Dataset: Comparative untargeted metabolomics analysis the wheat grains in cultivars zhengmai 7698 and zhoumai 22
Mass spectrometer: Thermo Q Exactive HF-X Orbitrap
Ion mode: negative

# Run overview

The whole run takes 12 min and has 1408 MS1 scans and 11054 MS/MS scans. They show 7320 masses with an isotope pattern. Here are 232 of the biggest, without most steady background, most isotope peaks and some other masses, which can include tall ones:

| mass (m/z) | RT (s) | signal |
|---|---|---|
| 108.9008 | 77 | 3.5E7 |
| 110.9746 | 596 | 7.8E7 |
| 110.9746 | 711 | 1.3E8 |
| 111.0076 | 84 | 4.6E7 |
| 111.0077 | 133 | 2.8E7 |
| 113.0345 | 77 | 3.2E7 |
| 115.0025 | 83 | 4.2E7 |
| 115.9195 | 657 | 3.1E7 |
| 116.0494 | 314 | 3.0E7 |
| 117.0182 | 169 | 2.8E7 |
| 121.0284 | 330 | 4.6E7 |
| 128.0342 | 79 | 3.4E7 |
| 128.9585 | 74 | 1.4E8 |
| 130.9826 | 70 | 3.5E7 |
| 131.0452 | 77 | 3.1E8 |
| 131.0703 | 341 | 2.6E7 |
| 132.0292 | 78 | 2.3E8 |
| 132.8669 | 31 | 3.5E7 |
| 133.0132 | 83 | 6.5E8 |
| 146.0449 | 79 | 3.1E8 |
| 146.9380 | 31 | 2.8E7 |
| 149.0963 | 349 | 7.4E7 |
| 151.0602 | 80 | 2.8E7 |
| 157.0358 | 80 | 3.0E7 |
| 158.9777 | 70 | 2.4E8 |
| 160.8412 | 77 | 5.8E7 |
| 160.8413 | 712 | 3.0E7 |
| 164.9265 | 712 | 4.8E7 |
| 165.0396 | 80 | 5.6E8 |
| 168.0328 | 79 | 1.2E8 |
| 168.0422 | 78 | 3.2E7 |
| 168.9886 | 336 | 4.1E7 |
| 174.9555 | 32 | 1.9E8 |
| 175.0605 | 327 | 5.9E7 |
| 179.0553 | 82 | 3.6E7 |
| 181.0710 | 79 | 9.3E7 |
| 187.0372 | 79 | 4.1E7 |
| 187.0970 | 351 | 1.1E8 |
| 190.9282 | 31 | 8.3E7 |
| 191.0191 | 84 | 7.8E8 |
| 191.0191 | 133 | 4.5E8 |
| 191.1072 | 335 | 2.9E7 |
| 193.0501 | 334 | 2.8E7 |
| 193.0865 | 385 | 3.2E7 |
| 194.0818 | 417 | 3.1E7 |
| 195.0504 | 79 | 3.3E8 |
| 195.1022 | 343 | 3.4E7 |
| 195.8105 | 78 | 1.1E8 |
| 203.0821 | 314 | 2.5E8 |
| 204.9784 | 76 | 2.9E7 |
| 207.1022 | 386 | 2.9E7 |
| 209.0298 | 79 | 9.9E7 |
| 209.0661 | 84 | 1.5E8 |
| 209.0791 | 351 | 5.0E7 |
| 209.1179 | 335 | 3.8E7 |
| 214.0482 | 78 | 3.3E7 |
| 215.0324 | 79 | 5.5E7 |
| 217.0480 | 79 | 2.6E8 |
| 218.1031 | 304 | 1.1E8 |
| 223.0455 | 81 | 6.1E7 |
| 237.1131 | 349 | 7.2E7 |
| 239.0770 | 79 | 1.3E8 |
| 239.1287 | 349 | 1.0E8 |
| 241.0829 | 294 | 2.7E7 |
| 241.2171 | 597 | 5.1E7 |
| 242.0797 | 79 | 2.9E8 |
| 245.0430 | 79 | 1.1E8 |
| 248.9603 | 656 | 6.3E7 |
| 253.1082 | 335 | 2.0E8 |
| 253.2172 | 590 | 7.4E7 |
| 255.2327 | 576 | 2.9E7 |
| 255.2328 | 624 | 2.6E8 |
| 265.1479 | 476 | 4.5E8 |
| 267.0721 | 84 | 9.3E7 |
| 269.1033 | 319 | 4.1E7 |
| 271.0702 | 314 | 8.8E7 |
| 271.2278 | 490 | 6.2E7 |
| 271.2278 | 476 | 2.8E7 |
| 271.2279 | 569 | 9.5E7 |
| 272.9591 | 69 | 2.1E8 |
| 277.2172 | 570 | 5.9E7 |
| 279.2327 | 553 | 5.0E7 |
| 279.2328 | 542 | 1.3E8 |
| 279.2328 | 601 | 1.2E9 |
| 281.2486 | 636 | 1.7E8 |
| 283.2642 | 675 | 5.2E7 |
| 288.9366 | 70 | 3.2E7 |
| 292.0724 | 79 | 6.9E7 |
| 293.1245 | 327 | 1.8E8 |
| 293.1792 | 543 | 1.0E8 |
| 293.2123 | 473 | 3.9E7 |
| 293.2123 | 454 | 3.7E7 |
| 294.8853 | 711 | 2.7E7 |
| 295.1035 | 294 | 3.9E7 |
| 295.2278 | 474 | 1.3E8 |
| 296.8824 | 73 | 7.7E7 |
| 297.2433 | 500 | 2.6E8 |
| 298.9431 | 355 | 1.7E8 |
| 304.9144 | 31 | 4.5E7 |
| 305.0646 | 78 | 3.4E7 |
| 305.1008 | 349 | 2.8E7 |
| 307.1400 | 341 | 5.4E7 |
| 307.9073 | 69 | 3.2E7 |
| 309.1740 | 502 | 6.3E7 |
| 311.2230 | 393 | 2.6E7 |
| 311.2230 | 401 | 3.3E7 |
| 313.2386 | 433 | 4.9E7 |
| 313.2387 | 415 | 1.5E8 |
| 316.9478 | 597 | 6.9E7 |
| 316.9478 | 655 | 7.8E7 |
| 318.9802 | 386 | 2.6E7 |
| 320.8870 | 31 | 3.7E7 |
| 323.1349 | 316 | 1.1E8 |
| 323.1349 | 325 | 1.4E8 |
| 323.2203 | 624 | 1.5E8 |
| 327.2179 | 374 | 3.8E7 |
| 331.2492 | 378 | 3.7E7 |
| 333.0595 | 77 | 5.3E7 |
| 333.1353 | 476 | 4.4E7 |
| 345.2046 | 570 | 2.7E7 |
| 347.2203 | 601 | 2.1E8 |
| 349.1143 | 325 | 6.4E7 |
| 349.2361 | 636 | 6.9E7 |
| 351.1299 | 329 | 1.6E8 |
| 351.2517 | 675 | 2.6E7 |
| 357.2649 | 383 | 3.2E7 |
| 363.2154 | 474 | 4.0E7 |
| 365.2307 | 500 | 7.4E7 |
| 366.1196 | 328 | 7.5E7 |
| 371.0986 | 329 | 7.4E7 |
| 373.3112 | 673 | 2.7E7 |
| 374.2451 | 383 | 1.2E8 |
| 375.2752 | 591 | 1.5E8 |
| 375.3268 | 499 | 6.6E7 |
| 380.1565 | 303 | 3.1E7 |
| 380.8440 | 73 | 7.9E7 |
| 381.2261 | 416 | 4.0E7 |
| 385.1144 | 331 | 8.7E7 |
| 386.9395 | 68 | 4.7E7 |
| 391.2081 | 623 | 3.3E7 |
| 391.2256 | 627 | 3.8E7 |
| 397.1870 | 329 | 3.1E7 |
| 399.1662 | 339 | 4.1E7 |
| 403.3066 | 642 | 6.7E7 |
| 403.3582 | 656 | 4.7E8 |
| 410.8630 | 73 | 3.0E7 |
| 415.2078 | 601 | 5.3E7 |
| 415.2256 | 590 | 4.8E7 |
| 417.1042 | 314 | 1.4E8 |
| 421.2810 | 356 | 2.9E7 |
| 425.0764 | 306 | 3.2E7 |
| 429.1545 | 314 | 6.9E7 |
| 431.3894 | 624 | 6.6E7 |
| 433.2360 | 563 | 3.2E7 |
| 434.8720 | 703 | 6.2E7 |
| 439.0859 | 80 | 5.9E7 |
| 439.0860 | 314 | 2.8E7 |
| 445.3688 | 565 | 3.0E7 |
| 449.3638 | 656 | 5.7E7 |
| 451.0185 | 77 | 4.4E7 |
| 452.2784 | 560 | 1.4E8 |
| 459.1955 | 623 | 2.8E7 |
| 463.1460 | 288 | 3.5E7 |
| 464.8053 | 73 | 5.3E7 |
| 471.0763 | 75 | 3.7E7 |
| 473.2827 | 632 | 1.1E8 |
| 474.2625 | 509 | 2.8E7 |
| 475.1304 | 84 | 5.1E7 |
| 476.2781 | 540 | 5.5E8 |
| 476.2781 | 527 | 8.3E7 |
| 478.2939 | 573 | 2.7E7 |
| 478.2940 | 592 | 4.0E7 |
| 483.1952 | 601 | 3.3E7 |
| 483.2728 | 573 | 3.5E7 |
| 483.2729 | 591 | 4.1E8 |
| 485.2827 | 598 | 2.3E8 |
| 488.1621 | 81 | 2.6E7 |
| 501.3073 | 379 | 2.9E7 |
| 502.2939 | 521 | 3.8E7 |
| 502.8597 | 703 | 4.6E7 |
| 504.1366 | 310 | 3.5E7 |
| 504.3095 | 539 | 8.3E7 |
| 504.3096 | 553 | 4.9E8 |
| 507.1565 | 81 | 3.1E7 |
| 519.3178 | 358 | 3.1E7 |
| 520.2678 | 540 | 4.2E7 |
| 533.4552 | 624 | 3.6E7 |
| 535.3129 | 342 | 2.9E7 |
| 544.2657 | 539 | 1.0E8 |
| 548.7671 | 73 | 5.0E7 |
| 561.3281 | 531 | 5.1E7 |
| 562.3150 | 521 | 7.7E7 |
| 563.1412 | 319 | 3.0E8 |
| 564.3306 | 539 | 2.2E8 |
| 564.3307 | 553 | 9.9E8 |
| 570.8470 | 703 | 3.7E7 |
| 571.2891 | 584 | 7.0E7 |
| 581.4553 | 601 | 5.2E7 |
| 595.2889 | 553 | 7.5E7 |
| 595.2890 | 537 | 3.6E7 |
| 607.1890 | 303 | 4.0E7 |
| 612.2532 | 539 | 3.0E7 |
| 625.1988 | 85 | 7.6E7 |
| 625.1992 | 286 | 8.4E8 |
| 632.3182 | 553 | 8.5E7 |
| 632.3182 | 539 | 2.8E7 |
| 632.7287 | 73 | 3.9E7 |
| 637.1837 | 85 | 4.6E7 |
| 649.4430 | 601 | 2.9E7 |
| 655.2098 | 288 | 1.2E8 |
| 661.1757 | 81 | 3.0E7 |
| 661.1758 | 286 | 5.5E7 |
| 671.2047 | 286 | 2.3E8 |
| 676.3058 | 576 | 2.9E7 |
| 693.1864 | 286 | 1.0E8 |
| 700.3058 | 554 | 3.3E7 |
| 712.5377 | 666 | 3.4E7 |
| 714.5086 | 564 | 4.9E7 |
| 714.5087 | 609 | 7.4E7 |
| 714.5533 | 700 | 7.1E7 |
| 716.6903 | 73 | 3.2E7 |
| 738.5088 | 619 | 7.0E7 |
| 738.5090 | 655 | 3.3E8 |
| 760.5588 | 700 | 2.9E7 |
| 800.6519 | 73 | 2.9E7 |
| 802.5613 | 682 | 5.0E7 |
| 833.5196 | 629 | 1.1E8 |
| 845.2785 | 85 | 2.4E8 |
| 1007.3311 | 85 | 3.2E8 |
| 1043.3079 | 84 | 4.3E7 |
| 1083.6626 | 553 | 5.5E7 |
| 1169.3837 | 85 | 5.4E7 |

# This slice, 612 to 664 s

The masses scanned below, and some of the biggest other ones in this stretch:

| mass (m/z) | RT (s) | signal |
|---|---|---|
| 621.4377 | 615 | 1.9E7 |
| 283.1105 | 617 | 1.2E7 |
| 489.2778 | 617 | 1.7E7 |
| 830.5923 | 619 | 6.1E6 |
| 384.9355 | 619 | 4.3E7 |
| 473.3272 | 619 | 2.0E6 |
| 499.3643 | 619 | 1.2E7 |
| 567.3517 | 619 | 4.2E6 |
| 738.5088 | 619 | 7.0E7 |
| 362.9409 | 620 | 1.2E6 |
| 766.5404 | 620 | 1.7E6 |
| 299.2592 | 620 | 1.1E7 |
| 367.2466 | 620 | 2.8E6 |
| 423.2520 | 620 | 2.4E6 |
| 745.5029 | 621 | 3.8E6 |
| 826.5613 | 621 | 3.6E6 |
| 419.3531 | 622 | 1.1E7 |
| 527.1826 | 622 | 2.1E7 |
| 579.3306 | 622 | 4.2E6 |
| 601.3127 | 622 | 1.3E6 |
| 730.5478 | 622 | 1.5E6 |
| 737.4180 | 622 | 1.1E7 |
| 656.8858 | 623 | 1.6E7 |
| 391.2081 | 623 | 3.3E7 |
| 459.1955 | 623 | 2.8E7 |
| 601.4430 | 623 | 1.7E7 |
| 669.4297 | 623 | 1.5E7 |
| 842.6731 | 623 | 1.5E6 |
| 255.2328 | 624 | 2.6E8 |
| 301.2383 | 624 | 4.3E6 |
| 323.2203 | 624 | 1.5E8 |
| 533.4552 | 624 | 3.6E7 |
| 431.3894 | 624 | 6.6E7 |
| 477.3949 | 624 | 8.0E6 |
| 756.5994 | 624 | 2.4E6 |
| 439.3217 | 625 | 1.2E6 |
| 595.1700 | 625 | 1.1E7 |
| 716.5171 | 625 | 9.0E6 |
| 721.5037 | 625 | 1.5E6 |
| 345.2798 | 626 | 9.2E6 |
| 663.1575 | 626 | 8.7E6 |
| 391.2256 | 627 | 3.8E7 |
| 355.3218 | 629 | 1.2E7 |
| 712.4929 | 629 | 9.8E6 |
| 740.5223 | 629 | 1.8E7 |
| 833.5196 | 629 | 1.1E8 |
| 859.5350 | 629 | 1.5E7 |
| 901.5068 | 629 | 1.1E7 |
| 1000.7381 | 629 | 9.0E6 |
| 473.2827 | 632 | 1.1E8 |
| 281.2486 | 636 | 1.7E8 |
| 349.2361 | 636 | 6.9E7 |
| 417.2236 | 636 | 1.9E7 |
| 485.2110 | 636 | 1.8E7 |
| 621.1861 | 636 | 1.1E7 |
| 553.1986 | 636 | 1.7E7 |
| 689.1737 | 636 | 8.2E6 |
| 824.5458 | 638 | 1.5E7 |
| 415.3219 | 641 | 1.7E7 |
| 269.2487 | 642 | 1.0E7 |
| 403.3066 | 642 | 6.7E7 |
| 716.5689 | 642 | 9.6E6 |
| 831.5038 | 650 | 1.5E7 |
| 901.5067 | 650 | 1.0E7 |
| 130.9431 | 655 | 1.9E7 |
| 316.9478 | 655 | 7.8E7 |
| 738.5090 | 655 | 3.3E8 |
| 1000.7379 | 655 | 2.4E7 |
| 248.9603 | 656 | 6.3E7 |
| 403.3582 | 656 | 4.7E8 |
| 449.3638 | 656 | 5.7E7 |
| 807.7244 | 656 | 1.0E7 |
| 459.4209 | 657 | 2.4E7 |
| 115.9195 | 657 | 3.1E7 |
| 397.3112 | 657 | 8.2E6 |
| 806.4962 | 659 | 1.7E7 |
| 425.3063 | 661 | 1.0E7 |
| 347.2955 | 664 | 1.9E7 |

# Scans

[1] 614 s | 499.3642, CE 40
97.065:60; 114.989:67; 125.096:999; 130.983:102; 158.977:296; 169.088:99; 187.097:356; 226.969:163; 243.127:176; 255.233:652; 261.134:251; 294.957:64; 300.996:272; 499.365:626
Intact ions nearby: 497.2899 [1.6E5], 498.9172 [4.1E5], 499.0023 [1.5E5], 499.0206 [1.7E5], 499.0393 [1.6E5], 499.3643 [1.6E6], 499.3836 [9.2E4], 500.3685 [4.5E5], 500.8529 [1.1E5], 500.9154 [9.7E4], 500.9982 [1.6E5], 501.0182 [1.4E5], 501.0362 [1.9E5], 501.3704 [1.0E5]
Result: No confident formula. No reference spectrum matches.

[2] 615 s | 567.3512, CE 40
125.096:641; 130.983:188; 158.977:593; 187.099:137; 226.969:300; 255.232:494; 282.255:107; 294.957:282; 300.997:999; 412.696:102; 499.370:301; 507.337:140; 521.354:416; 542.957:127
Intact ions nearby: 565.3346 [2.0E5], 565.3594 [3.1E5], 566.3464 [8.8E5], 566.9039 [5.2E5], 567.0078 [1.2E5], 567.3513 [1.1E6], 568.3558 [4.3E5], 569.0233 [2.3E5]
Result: Tentative composition C29H52NaO9-. Another ion of the same compound would help confirm this.

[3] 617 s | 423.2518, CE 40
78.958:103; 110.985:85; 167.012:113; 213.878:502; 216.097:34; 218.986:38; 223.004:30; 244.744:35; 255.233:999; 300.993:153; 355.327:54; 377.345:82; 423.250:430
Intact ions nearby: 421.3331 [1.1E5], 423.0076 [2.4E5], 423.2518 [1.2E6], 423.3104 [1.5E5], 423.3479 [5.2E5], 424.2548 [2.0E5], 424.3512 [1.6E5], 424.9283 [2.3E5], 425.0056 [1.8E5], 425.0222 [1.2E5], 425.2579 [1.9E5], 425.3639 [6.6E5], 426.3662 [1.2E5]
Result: Composition C20H40O7P-; not identified further. Another ion of the same compound would help confirm this.

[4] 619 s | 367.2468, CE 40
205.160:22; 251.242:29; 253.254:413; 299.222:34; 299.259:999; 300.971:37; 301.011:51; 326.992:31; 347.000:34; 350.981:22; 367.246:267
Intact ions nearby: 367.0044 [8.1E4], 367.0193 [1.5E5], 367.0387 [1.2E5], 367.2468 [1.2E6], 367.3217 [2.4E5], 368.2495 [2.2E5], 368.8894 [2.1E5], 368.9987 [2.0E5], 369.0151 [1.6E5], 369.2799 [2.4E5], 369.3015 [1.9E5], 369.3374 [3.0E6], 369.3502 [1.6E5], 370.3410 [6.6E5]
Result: Tentative composition C21H35O5-.

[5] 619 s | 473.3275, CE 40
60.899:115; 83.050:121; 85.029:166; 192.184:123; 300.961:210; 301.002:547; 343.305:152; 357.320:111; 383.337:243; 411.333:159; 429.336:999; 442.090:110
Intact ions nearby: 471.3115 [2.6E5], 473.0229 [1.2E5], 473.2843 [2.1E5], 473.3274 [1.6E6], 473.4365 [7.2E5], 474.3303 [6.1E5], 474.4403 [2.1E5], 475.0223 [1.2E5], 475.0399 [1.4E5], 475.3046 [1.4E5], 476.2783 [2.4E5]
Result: Tentative composition C29H45O5-.

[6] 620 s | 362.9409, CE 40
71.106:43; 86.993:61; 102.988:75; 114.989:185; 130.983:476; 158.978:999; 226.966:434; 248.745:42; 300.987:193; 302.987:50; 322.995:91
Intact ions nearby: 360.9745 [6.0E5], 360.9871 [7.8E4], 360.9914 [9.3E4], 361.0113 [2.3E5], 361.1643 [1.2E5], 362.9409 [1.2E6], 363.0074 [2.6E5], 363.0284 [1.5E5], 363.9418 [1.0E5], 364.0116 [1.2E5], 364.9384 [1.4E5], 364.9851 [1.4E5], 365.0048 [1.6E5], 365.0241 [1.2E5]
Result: Reads as inorganic or metal-containing ion.

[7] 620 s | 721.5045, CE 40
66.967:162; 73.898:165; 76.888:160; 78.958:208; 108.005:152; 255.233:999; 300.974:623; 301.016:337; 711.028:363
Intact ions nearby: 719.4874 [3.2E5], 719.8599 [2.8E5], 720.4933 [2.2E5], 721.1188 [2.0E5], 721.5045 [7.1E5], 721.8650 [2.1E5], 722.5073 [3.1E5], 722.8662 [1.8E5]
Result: Composition C38H74O10P-; not identified further. This scan alone may not settle the call.

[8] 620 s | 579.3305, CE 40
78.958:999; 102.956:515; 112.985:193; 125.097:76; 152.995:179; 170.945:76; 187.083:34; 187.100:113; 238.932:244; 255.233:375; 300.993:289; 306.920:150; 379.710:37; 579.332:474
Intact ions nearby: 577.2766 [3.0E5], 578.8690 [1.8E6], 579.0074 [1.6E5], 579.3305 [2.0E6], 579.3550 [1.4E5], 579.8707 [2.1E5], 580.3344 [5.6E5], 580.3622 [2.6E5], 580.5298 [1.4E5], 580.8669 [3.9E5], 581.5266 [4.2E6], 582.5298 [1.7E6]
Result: Tentatively the lipid PA 25:1;O2 (C28H53O10P, [M-H]-). The spectrum may be mixed.

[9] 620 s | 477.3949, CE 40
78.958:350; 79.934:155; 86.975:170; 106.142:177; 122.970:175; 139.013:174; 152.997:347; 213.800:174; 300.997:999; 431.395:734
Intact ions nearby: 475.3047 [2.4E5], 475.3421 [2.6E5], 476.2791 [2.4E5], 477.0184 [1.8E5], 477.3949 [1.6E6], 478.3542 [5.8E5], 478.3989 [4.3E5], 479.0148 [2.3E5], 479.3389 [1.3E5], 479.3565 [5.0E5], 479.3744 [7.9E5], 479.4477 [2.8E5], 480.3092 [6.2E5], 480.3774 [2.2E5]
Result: Tentative composition C30H53O4-. Another ion of the same compound would help confirm this. Some main peaks are unassigned, so the spectrum may be mixed.

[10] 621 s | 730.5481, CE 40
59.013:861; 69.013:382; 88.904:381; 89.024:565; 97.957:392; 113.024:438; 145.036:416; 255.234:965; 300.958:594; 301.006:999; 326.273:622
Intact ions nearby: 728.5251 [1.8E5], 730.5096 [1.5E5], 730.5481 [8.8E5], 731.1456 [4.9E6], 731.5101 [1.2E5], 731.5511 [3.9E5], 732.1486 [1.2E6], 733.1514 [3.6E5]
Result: Tentative composition C40H76NO10-. The spectrum may be mixed.

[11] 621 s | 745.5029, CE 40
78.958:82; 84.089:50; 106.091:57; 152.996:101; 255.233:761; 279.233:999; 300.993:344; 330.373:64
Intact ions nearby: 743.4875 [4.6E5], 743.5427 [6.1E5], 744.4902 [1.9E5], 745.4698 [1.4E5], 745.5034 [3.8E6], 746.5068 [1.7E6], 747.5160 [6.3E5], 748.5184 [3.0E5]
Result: phosphatidylglycerol (or its isomer BMP); PG 16:0_18:2; C40H75O10P; [M-H]-. Double-bond positions are not determined.
Peak formulas, by exact mass:
78.958 O3P-

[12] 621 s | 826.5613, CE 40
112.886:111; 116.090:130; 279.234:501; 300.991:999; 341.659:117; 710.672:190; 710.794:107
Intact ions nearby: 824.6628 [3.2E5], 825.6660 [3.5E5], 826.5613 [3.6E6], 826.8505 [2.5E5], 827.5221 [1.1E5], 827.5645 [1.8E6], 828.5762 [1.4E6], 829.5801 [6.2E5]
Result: Tentative composition C45H81NO10P-.

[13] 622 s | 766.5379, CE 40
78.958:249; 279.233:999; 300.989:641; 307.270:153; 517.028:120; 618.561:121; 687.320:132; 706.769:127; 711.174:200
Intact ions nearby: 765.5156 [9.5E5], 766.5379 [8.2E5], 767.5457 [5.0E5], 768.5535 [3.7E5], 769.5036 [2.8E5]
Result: Tentative composition C43H77NO8P-.

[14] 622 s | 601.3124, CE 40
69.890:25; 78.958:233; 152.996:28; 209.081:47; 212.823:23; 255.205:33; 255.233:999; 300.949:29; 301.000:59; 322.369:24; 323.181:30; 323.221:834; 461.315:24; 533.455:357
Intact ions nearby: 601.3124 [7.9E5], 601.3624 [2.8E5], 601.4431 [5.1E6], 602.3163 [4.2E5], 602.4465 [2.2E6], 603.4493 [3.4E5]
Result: Appears at about the same time as scan 8, and the two masses fit one molecule, C28H53O10P, as [M-H]- there and [M+Na-2H]- here. So this ion is probably C28H51NaO10P-.

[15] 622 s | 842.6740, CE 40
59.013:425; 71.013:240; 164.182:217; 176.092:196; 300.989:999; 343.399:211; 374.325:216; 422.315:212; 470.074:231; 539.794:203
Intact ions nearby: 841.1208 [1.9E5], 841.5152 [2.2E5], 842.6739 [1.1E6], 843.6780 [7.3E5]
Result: Tentative composition C48H92NO10-.

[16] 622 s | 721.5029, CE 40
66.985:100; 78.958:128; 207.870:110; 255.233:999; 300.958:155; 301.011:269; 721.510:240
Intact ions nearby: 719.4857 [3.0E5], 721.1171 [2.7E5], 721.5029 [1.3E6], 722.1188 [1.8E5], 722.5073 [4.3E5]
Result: Tentative composition C38H74O10P-. This scan alone may not settle the call.

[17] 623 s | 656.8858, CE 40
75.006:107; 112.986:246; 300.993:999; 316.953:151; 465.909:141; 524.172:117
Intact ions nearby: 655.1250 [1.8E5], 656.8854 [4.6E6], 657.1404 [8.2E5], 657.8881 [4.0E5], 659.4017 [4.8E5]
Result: Reads as inorganic or metal-containing ion. This scan alone may not settle the call.

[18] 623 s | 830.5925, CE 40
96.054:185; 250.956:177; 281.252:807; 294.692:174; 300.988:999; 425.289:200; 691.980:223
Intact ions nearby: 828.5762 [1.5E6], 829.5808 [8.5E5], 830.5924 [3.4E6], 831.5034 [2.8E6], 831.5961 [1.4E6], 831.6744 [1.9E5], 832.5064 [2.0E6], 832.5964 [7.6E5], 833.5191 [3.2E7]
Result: Tentative composition C45H85NO10P-. Some main peaks are unassigned, so the spectrum may be mixed.

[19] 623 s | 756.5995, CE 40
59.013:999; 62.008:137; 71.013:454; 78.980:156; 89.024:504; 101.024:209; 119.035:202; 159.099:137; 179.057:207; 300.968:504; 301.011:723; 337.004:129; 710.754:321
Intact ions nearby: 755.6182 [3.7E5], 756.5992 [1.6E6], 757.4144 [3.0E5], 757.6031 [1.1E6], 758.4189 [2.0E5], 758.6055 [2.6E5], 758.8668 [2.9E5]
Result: Tentatively the lipid HexCer 37:1;O3 (C43H83NO9, [M-H]-).
Peak formulas, by exact mass:
179.057 C9H9NO3-•
101.024 C4H5O3-
89.024 C3H5O3-
71.013 C3H3O2-
59.013 C2H3O2-

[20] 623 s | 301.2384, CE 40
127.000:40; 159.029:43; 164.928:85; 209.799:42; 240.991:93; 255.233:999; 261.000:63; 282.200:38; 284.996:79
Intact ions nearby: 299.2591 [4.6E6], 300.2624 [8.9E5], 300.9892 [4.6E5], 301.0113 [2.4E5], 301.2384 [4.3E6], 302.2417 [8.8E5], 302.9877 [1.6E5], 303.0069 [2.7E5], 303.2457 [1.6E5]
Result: Composition C17H33O4-; not identified further.

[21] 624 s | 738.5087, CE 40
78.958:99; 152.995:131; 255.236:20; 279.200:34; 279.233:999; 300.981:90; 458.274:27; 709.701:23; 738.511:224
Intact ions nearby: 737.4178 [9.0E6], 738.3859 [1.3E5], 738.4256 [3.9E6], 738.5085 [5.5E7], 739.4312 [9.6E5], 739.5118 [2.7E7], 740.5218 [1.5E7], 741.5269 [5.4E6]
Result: Tentative composition C41H73NO8P-. This scan alone may not settle the call.

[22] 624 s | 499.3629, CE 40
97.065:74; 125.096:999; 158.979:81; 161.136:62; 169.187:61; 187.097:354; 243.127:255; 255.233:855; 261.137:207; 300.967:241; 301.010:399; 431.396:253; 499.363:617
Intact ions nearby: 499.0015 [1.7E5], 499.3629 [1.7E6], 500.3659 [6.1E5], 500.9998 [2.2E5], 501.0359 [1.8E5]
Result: No confident formula. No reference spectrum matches.

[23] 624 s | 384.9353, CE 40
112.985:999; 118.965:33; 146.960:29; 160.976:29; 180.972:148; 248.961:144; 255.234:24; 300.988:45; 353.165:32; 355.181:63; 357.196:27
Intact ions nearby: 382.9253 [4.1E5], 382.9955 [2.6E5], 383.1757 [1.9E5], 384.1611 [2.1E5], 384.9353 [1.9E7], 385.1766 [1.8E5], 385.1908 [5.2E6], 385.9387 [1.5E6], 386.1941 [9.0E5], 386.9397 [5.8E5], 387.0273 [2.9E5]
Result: Probably not a sample metabolite as such: salt cluster ion, C6O6F9Na2-.

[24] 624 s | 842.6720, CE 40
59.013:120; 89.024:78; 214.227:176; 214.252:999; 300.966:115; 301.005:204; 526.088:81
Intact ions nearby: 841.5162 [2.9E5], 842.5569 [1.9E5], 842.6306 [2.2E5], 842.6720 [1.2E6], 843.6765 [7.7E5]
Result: C48H92NO10-; most likely C48H93NO10 as [M-H]-. No structure assigned.
Peak formulas, by exact mass:
214.252 C14H32N-
89.024 C3H5O3-
59.013 C2H3O2-

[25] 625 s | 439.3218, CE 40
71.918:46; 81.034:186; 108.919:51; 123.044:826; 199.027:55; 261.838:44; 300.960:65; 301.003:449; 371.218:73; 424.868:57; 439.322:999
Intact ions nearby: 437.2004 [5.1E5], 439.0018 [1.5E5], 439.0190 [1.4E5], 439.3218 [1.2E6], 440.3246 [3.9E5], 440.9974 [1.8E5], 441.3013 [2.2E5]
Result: No confident formula. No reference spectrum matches.

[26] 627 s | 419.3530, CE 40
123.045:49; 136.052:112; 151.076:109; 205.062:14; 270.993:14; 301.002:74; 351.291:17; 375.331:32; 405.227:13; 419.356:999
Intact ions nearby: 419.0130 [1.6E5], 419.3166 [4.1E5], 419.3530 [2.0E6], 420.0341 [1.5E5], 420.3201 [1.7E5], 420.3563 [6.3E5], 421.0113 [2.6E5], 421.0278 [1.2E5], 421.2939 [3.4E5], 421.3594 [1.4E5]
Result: No confident formula. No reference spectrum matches.

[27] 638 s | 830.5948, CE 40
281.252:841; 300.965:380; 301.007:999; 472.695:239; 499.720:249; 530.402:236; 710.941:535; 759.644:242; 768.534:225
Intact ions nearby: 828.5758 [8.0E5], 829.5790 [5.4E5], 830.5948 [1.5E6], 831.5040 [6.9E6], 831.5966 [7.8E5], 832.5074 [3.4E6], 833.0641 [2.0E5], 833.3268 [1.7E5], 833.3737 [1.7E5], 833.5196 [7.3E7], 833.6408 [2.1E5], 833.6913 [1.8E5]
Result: Tentative composition C45H85NO10P-. This scan alone may not settle the call. Some main peaks are unassigned, so the spectrum may be mixed.

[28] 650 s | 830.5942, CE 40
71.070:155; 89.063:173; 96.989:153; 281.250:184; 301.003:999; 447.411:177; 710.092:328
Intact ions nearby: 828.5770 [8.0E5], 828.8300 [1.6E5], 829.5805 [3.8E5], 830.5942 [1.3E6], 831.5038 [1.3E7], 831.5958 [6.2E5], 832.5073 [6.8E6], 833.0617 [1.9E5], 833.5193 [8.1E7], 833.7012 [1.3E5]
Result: Tentative composition C45H85NO10P-. This scan alone may not settle the call.

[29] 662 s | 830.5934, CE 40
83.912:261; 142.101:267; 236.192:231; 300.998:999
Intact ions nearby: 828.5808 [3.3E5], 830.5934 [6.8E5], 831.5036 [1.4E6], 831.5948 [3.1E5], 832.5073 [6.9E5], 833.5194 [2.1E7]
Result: Tentative composition C45H85NO10P-. This scan alone may not settle the call.

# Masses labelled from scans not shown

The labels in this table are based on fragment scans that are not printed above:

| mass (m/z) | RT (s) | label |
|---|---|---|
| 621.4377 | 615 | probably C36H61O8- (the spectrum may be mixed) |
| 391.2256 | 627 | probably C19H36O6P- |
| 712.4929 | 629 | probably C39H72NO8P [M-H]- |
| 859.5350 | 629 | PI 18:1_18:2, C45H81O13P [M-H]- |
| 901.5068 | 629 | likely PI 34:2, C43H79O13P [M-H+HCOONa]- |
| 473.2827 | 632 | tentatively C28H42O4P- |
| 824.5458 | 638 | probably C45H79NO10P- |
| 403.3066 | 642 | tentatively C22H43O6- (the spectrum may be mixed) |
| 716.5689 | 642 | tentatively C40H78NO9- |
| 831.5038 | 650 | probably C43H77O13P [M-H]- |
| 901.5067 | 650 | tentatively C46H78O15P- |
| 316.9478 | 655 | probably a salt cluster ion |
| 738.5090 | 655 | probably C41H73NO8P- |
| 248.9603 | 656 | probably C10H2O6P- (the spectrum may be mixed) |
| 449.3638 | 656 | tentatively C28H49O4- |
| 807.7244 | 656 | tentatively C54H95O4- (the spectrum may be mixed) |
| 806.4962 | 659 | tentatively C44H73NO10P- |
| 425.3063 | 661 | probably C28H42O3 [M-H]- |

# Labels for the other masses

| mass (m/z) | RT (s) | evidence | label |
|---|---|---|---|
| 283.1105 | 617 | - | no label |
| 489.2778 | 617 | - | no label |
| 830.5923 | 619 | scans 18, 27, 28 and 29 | tentatively C45H85NO10P- (the spectrum may be mixed) |
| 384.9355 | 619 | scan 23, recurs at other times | probably a salt cluster ion (perhaps background, or a peak's tail) |
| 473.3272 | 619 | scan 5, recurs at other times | tentatively C29H45O5- (perhaps background, or a peak's tail) |
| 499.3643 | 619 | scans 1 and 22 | no label |
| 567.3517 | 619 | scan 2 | tentatively C29H52NaO9- |
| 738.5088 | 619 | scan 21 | tentatively C41H73NO8P- |
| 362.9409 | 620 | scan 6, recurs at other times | probably an inorganic or metal-containing ion (perhaps background, or a peak's tail) |
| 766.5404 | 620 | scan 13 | tentatively C43H77NO8P- |
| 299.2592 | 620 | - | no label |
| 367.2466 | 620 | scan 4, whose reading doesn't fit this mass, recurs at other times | no label (perhaps background, or a peak's tail) |
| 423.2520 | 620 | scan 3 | probably C20H40O7P- |
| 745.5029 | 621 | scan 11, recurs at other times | PG 16:0_18:2 or its isomer BMP, C40H75O10P [M-H]- (perhaps background, or a peak's tail) |
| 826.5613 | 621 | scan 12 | tentatively C45H81NO10P- |
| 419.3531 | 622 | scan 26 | no label |
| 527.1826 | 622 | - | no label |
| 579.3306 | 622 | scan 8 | tentatively PA 25:1;O2, C28H53O10P [M-H]- (the spectrum may be mixed) |
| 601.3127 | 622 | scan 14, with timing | probably [M+Na-2H]- of the molecule that gives 579.3306 (tentatively PA 25:1;O2) |
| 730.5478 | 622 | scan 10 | tentatively C40H76NO10- (the spectrum may be mixed) |
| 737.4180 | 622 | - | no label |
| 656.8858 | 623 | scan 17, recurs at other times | probably an inorganic or metal-containing ion (perhaps background, or a peak's tail) |
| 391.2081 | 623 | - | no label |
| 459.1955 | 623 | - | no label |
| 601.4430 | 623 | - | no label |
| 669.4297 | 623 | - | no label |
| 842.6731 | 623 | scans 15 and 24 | probably C48H93NO10 [M-H]- |
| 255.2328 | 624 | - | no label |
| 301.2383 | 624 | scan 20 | probably C17H33O4- |
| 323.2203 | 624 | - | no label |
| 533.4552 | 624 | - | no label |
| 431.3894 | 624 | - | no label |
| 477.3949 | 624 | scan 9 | tentatively C30H53O4- (the spectrum may be mixed) |
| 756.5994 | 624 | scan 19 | tentatively HexCer 37:1;O3, C43H83NO9 [M-H]- |
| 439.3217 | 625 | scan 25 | no label |
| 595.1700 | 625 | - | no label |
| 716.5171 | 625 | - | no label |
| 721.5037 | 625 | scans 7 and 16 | probably C38H74O10P- |
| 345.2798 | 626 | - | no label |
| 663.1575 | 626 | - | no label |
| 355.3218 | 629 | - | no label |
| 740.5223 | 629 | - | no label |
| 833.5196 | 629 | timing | probably [M-H]- of the molecule that gives 901.5068 (likely PI 34:2) |
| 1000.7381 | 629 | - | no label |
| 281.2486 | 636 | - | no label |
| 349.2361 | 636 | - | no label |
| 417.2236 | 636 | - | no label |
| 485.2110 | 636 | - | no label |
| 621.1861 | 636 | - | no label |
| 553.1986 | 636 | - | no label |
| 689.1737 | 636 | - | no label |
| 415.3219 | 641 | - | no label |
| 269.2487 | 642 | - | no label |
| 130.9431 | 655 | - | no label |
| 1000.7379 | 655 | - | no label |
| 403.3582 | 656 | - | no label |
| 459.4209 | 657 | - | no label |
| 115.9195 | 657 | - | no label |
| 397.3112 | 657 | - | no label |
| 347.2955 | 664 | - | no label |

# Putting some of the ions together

- At 622 s, 2 masses probably come from one molecule, tentatively PA 25:1;O2 (C28H53O10P): 579.3306 [M-H]- and 601.3127 [M+Na-2H]-.
- At 629 s, 2 masses probably come from one molecule, likely PI 34:2 (C43H79O13P): 901.5068 [M-H+HCOONa]- and 833.5196 [M-H]-.